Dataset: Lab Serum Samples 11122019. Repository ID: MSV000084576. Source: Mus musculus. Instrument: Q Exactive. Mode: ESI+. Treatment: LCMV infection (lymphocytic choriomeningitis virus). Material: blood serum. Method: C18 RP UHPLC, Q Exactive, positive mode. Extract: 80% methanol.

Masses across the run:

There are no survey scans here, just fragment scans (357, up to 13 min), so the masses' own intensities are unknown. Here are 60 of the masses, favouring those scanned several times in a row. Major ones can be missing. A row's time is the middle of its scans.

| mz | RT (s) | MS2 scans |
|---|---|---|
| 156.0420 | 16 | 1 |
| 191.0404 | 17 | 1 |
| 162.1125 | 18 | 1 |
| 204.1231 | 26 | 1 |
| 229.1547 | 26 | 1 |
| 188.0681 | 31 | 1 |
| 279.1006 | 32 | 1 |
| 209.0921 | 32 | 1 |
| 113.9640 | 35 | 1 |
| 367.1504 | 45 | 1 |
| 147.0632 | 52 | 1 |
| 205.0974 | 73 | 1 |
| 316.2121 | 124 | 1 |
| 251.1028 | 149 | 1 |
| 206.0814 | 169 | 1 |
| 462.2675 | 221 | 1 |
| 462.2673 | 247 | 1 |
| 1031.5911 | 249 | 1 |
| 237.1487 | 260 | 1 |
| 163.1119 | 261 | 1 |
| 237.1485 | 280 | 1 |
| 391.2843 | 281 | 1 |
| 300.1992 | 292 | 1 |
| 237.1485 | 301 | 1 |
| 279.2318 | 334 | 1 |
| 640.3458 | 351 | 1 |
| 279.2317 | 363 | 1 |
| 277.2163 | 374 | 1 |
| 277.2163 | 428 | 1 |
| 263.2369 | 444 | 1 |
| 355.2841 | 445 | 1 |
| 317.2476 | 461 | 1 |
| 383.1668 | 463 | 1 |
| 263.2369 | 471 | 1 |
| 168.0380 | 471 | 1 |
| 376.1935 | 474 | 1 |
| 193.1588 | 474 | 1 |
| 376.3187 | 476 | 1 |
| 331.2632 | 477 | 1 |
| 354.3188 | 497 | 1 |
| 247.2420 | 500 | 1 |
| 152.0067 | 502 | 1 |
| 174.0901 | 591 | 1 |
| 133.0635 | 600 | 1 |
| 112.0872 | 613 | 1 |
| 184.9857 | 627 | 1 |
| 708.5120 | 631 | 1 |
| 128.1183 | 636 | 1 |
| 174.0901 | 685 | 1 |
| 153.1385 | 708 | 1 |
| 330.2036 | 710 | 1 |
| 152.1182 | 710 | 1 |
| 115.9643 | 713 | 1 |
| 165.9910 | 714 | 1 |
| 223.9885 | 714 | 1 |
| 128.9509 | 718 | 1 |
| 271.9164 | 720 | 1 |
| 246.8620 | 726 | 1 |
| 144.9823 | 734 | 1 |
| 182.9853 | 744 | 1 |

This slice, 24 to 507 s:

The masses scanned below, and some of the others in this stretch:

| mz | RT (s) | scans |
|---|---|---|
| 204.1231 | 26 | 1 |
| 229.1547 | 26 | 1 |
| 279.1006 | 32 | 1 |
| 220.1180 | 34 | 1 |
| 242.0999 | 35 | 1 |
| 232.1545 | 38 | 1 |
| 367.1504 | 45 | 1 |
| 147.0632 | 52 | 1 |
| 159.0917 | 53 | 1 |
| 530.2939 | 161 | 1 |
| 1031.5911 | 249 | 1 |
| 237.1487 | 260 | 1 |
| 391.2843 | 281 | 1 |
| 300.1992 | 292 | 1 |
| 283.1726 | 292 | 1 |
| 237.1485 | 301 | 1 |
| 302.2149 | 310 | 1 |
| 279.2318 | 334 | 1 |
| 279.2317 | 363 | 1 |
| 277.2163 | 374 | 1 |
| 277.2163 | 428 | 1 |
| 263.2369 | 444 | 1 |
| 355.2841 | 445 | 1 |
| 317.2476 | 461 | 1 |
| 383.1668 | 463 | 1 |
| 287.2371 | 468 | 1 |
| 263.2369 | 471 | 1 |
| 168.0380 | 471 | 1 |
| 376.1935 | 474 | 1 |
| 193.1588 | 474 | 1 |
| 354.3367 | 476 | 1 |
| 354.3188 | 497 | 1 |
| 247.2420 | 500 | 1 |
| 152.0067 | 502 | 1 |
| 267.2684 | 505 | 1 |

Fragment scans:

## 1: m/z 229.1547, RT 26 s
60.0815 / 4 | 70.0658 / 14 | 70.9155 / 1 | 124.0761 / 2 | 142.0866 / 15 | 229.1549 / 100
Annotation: C11H21N2O3+; most likely C11H20N2O3 as [M+H]+. No structure assigned. Likely class: Carboxylic acids and derivatives.
Possible structures for C11H20N2O3 [M+H]+ (probability): Tmap, CC(C(=O)N1CCCC1C(=O)[O-])[N+](C)(C)C: 6% | CC(C)NC(=O)C1CCCN1C(=O)C(C)O: 5% | not listed: 89%
Peak formulas, by exact mass: m/z 60.0815 C3H10N+ | m/z 70.0658 C4H8N+ | m/z 124.0761 C7H10NO+ | m/z 142.0866 C7H12NO2+ | m/z 229.1549 C11H21N2O3+ (precursor)

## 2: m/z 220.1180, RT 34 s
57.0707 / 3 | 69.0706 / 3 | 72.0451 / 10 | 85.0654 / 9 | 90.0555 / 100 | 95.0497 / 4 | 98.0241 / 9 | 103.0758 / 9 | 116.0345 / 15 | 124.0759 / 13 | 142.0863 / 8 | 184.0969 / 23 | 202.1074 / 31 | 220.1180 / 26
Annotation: pantothenic acid, C9H17NO5, [M+H]+, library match (level 2). SMILES CC(C)(CO)C(O)C(=O)NCCC(=O)O.
Peak formulas, by exact mass: m/z 57.0707 C4H9+ | m/z 69.0706 C5H9+ | m/z 72.0451 C3H6NO+ | m/z 85.0654 C5H9O+ | m/z 90.0555 C3H8NO2+ | m/z 95.0497 C6H7O+ | m/z 98.0241 C4H4NO2+ | m/z 103.0758 C5H11O2+ (piece *C(O)C(C)(C)CO) | m/z 116.0345 C4H6NO3+ (piece *C(=O)NCCC(=O)O) | m/z 124.0759 C7H10NO+ | m/z 142.0863 C7H12NO2+ | m/z 184.0969 C9H14NO3+ | m/z 202.1074 C9H16NO4+ | m/z 220.1180 C9H18NO5+ (precursor)

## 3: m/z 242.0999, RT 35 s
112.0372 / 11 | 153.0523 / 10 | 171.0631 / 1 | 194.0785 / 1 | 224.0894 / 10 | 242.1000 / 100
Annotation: Comes out with scan 2, and together they fit one molecule, C9H17NO5, as [M+H]+ there and [M+Na]+ here. pantothenic acid, C9H17NO5, [M+Na]+, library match (level 2). SMILES CC(C)(CO)C(O)C(=O)NCCC(=O)O. Class: Organic oxygen compounds / Organooxygen compounds.
Peak formulas, by exact mass: m/z 112.0372 C3H7NNaO2+ | m/z 153.0523 C6H10NaO3+ | m/z 171.0631 C6H12NaO4+ | m/z 194.0785 C8H13NNaO3+ | m/z 224.0894 C9H15NNaO4+ | m/z 242.1000 C9H17NNaO5+ (precursor)

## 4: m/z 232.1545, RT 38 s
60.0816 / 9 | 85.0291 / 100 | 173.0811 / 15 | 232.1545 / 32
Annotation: Composition C11H22NO4+; not identified further. Likely class: Fatty Acyls.
Peak formulas, by exact mass: m/z 60.0816 C3H10N+ | m/z 85.0291 C4H5O2+ | m/z 173.0811 C8H13O4+ | m/z 232.1545 C11H22NO4+ (precursor)

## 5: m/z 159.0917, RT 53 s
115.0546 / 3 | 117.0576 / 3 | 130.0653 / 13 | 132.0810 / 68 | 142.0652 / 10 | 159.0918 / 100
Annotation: C10H11N2+; most likely C10H10N2 as [M+H]+. No structure assigned.
Possible structures for C10H10N2 [M+H]+ (probability): 1,2,3,4-tetrahydropyrrolo[2,3-b]indole, c1ccc2c3c([nH]c2c1)NCC3: 15% | not listed: 85%
Peak formulas, by exact mass: m/z 115.0546 C9H7+ | m/z 130.0653 C9H8N+ | m/z 132.0810 C9H10N+ | m/z 142.0652 C10H8N+ | m/z 159.0918 C10H11N2+ (precursor)

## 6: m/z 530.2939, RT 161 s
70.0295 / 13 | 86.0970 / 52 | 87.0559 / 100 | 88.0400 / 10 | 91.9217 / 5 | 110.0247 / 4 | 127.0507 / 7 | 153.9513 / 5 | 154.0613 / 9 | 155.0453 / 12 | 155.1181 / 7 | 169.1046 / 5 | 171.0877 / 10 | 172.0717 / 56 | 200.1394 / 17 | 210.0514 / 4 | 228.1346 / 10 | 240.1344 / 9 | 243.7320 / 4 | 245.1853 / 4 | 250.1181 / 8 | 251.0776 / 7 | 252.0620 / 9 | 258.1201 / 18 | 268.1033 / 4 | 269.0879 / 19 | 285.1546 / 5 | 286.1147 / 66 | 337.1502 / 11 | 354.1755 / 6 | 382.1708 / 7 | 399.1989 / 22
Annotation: C22H40N7O8+; most likely C22H39N7O8 as [M+H]+. No structure assigned. Likely class: Polypeptides.
Peak formulas, by exact mass: m/z 70.0295 C3H4NO+ | m/z 86.0970 C5H12N+ | m/z 87.0559 C3H7N2O+ | m/z 88.0400 C3H6NO2+ | m/z 110.0247 C5H4NO2+ | m/z 127.0507 C5H7N2O2+ | m/z 154.0613 C6H8N3O2+ | m/z 155.0453 C6H7N2O3+ | m/z 155.1181 C8H15N2O+ | m/z 171.0877 C6H11N4O2+ | m/z 172.0717 C6H10N3O3+ | m/z 200.1394 C9H18N3O2+ | m/z 210.0514 C8H8N3O4+ | m/z 228.1346 C10H18N3O3+ | m/z 240.1344 C11H18N3O3+ | m/z 252.0620 C10H10N3O5+ | m/z 258.1201 C9H16N5O4+ | m/z 268.1033 C9H18NO8+ | m/z 269.0879 C10H13N4O5+ | m/z 285.1546 C11H25O8+ | m/z 286.1147 C10H16N5O5+ | m/z 337.1502 C13H19N7O4+• | m/z 399.1989 C16H27N6O6+

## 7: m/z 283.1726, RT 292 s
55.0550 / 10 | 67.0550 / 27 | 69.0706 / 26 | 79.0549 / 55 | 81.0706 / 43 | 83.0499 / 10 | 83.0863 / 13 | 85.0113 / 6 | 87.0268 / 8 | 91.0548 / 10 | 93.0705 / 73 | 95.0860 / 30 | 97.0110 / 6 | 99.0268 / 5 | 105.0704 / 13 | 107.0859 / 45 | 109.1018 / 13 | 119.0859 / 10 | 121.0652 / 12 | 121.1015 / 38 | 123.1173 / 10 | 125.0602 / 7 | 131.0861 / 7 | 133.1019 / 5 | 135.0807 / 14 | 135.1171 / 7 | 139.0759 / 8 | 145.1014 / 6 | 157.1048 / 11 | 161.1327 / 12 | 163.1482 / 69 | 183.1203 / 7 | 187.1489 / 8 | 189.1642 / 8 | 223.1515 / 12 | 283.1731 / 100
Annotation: Composition C16H27O2S+; not identified further. Another ion of the same compound would help confirm this.
Peak formulas, by exact mass: m/z 55.0550 C4H7+ | m/z 67.0550 C5H7+ | m/z 69.0706 C5H9+ | m/z 79.0549 C6H7+ | m/z 81.0706 C6H9+ | m/z 83.0499 C5H7O+ | m/z 83.0863 C6H11+ | m/z 85.0113 C4H5S+ | m/z 87.0268 C4H7S+ | m/z 91.0548 C7H7+ | m/z 93.0705 C7H9+ | m/z 95.0860 C7H11+ | m/z 97.0110 C5H5S+ | m/z 99.0268 C5H7S+ | m/z 105.0704 C8H9+ | m/z 107.0859 C8H11+ | m/z 109.1018 C8H13+ | m/z 119.0859 C9H11+ | m/z 121.0652 C8H9O+ | m/z 121.1015 C9H13+ | m/z 123.1173 C9H15+ | m/z 125.0602 C7H9O2+ | m/z 131.0861 C10H11+ | m/z 133.1019 C10H13+ | m/z 135.0807 C9H11O+ | m/z 135.1171 C10H15+ | m/z 139.0759 C8H11O2+ | m/z 145.1014 C11H13+ | m/z 157.1048 C9H17S+ | m/z 161.1327 C12H17+ | m/z 163.1482 C12H19+ | m/z 183.1203 C11H19S+ | m/z 187.1489 C14H19+ | m/z 189.1642 C14H21+ | m/z 223.1515 C14H23S+ | m/z 283.1731 C16H27O2S+ (precursor)

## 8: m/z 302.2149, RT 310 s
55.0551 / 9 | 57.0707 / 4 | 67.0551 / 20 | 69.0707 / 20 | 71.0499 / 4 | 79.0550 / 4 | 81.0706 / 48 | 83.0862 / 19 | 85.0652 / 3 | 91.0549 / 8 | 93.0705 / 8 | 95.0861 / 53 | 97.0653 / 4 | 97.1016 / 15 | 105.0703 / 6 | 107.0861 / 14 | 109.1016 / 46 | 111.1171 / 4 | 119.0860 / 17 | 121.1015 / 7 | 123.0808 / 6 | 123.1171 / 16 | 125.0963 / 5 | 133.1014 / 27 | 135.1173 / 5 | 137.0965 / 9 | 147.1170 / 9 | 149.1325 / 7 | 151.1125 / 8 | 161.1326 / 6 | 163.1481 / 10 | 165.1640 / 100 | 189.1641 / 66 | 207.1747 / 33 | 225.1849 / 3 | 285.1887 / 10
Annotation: Ion formula probably C16H32NO2S+.
Peak formulas, by exact mass: m/z 55.0551 C4H7+ | m/z 57.0707 C4H9+ | m/z 67.0551 C5H7+ | m/z 69.0707 C5H9+ | m/z 71.0499 C4H7O+ | m/z 81.0706 C6H9+ | m/z 83.0862 C6H11+ | m/z 91.0549 C7H7+ | m/z 93.0705 C7H9+ | m/z 95.0861 C7H11+ | m/z 97.1016 C7H13+ | m/z 105.0703 C8H9+ | m/z 107.0861 C8H11+ | m/z 109.1016 C8H13+ | m/z 111.1171 C8H15+ | m/z 119.0860 C9H11+ | m/z 121.1015 C9H13+ | m/z 123.0808 C8H11O+ | m/z 123.1171 C9H15+ | m/z 125.0963 C8H13O+ | m/z 133.1014 C10H13+ | m/z 135.1173 C10H15+ | m/z 137.0965 C9H13O+ | m/z 147.1170 C11H15+ | m/z 149.1325 C11H17+ | m/z 151.1125 C10H15O+ | m/z 161.1326 C12H17+ | m/z 163.1481 C12H19+ | m/z 165.1640 C12H21+ | m/z 189.1641 C14H21+ | m/z 207.1747 C14H23O+ | m/z 285.1887 C16H29O2S+

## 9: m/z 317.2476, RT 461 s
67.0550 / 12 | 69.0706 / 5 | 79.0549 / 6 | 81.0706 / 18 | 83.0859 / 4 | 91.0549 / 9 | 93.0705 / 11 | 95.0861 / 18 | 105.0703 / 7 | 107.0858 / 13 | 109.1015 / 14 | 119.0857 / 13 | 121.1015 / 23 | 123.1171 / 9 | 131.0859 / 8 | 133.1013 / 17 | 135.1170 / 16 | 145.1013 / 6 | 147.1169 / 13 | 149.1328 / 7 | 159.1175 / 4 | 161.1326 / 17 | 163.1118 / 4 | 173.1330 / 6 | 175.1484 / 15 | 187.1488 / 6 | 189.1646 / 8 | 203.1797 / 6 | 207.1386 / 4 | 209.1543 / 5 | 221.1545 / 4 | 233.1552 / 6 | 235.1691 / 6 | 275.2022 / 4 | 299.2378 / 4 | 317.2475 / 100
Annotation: Composition C21H33O2+; not identified further.
Peak formulas, by exact mass: m/z 67.0550 C5H7+ | m/z 69.0706 C5H9+ | m/z 79.0549 C6H7+ | m/z 81.0706 C6H9+ | m/z 83.0859 C6H11+ | m/z 91.0549 C7H7+ | m/z 93.0705 C7H9+ | m/z 95.0861 C7H11+ | m/z 105.0703 C8H9+ | m/z 107.0858 C8H11+ | m/z 109.1015 C8H13+ | m/z 119.0857 C9H11+ | m/z 121.1015 C9H13+ | m/z 123.1171 C9H15+ | m/z 131.0859 C10H11+ | m/z 133.1013 C10H13+ | m/z 135.1170 C10H15+ | m/z 145.1013 C11H13+ | m/z 147.1169 C11H15+ | m/z 149.1328 C11H17+ | m/z 159.1175 C12H15+ | m/z 161.1326 C12H17+ | m/z 163.1118 C11H15O+ | m/z 173.1330 C13H17+ | m/z 175.1484 C13H19+ | m/z 187.1488 C14H19+ | m/z 189.1646 C14H21+ | m/z 203.1797 C15H23+ | m/z 207.1386 C13H19O2+ | m/z 209.1543 C13H21O2+ | m/z 221.1545 C14H21O2+ | m/z 235.1691 C15H23O2+ | m/z 275.2022 C18H27O2+ | m/z 299.2378 C21H31O+ | m/z 317.2475 C21H33O2+ (precursor)

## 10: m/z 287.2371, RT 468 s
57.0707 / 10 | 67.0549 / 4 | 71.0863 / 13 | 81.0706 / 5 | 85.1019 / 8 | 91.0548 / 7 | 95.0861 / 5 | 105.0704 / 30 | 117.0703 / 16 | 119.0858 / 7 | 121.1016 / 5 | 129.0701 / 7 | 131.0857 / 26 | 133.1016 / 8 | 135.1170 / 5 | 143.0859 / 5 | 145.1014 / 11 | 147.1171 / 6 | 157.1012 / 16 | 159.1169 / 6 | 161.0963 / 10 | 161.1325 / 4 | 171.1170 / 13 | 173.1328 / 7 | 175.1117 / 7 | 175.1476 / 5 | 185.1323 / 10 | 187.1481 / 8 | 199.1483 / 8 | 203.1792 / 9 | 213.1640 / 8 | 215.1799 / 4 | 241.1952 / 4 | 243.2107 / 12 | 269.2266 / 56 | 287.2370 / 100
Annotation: Composition C20H31O+; not identified further.
Peak formulas, by exact mass: m/z 57.0707 C4H9+ | m/z 67.0549 C5H7+ | m/z 71.0863 C5H11+ | m/z 81.0706 C6H9+ | m/z 85.1019 C6H13+ | m/z 91.0548 C7H7+ | m/z 95.0861 C7H11+ | m/z 105.0704 C8H9+ | m/z 117.0703 C9H9+ | m/z 119.0858 C9H11+ | m/z 121.1016 C9H13+ | m/z 129.0701 C10H9+ | m/z 131.0857 C10H11+ | m/z 133.1016 C10H13+ | m/z 135.1170 C10H15+ | m/z 143.0859 C11H11+ | m/z 145.1014 C11H13+ | m/z 147.1171 C11H15+ | m/z 157.1012 C12H13+ | m/z 159.1169 C12H15+ | m/z 161.0963 C11H13O+ | m/z 161.1325 C12H17+ | m/z 171.1170 C13H15+ | m/z 173.1328 C13H17+ | m/z 175.1117 C12H15O+ | m/z 185.1323 C14H17+ | m/z 187.1481 C14H19+ | m/z 199.1483 C15H19+ | m/z 203.1792 C15H23+ | m/z 213.1640 C16H21+ | m/z 215.1799 C16H23+ | m/z 241.1952 C18H25+ | m/z 243.2107 C18H27+ | m/z 269.2266 C20H29+ | m/z 287.2370 C20H31O+ (precursor)

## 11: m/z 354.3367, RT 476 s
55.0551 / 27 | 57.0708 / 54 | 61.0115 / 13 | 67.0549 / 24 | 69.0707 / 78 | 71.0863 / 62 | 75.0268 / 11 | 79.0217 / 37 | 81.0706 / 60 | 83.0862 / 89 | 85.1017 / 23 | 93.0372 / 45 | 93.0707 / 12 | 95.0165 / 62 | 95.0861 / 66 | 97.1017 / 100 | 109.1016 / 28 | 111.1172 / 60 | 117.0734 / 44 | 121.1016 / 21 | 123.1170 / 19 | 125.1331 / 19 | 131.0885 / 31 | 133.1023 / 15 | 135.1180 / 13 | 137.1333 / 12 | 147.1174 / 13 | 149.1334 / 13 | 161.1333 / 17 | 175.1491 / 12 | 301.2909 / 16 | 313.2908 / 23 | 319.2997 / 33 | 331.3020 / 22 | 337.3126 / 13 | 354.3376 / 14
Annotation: Composition C22H44NO2+; not identified further.
Peak formulas, by exact mass: m/z 55.0551 C4H7+ | m/z 57.0708 C4H9+ | m/z 67.0549 C5H7+ | m/z 69.0707 C5H9+ | m/z 71.0863 C5H11+ | m/z 81.0706 C6H9+ | m/z 83.0862 C6H11+ | m/z 85.1017 C6H13+ | m/z 93.0707 C7H9+ | m/z 95.0861 C7H11+ | m/z 97.1017 C7H13+ | m/z 109.1016 C8H13+ | m/z 111.1172 C8H15+ | m/z 121.1016 C9H13+ | m/z 123.1170 C9H15+ | m/z 125.1331 C9H17+ | m/z 133.1023 C10H13+ | m/z 135.1180 C10H15+ | m/z 137.1333 C10H17+ | m/z 147.1174 C11H15+ | m/z 149.1334 C11H17+ | m/z 161.1333 C12H17+ | m/z 175.1491 C13H19+ | m/z 319.2997 C22H39O+ | m/z 354.3376 C22H44NO2+ (precursor)

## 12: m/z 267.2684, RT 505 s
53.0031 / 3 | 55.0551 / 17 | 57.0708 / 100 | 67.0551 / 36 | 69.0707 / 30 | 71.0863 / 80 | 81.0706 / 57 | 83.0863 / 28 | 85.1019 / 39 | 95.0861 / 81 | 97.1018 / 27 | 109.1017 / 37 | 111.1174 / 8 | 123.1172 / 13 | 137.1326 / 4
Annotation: Composition C18H35O+; not identified further. Likely class: Fatty Acyls.
Peak formulas, by exact mass: m/z 55.0551 C4H7+ | m/z 57.0708 C4H9+ | m/z 67.0551 C5H7+ | m/z 69.0707 C5H9+ | m/z 71.0863 C5H11+ | m/z 81.0706 C6H9+ | m/z 83.0863 C6H11+ | m/z 85.1019 C6H13+ | m/z 95.0861 C7H11+ | m/z 97.1018 C7H13+ | m/z 109.1017 C8H13+ | m/z 111.1174 C8H15+ | m/z 123.1172 C9H15+

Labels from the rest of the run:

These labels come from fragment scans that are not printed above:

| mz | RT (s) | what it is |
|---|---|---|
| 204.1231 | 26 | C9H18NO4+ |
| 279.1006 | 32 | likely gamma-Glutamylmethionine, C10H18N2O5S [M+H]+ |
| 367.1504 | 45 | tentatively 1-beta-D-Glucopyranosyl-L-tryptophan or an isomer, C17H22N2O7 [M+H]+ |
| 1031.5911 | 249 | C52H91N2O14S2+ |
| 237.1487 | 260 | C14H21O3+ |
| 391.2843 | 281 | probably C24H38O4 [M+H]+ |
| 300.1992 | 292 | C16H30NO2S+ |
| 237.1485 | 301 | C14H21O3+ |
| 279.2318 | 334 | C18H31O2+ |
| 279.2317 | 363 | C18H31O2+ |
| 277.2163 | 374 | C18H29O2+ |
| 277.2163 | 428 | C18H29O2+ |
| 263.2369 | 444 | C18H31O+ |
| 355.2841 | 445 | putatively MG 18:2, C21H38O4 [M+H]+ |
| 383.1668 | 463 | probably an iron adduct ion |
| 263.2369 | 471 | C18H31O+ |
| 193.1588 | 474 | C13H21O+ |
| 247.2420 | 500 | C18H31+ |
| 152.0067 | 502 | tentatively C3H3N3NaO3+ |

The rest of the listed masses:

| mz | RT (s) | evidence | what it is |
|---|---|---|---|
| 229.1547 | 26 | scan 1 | probably C11H20N2O3 [M+H]+ |
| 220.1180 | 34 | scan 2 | putatively pantothenic acid, C9H17NO5 [M+H]+ |
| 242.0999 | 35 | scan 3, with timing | probably [M+Na]+ of the molecule that gives 220.1180 (putatively pantothenic acid) |
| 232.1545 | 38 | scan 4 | C11H22NO4+ |
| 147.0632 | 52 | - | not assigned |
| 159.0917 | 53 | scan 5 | probably C10H10N2 [M+H]+ |
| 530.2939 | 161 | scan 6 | probably C22H39N7O8 [M+H]+ |
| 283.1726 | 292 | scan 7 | probably C16H27O2S+ |
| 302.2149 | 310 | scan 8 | tentatively C16H32NO2S+ |
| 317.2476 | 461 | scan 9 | C21H33O2+ |
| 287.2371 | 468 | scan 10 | C20H31O+ |
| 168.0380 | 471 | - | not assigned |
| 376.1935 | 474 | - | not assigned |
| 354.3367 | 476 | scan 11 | C22H44NO2+ |
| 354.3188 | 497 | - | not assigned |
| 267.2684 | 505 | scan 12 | C18H35O+ |

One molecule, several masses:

- At 34 s, 2 masses probably come from one molecule, putatively pantothenic acid (C9H17NO5): 220.1180 [M+H]+ and 242.0999 [M+Na]+.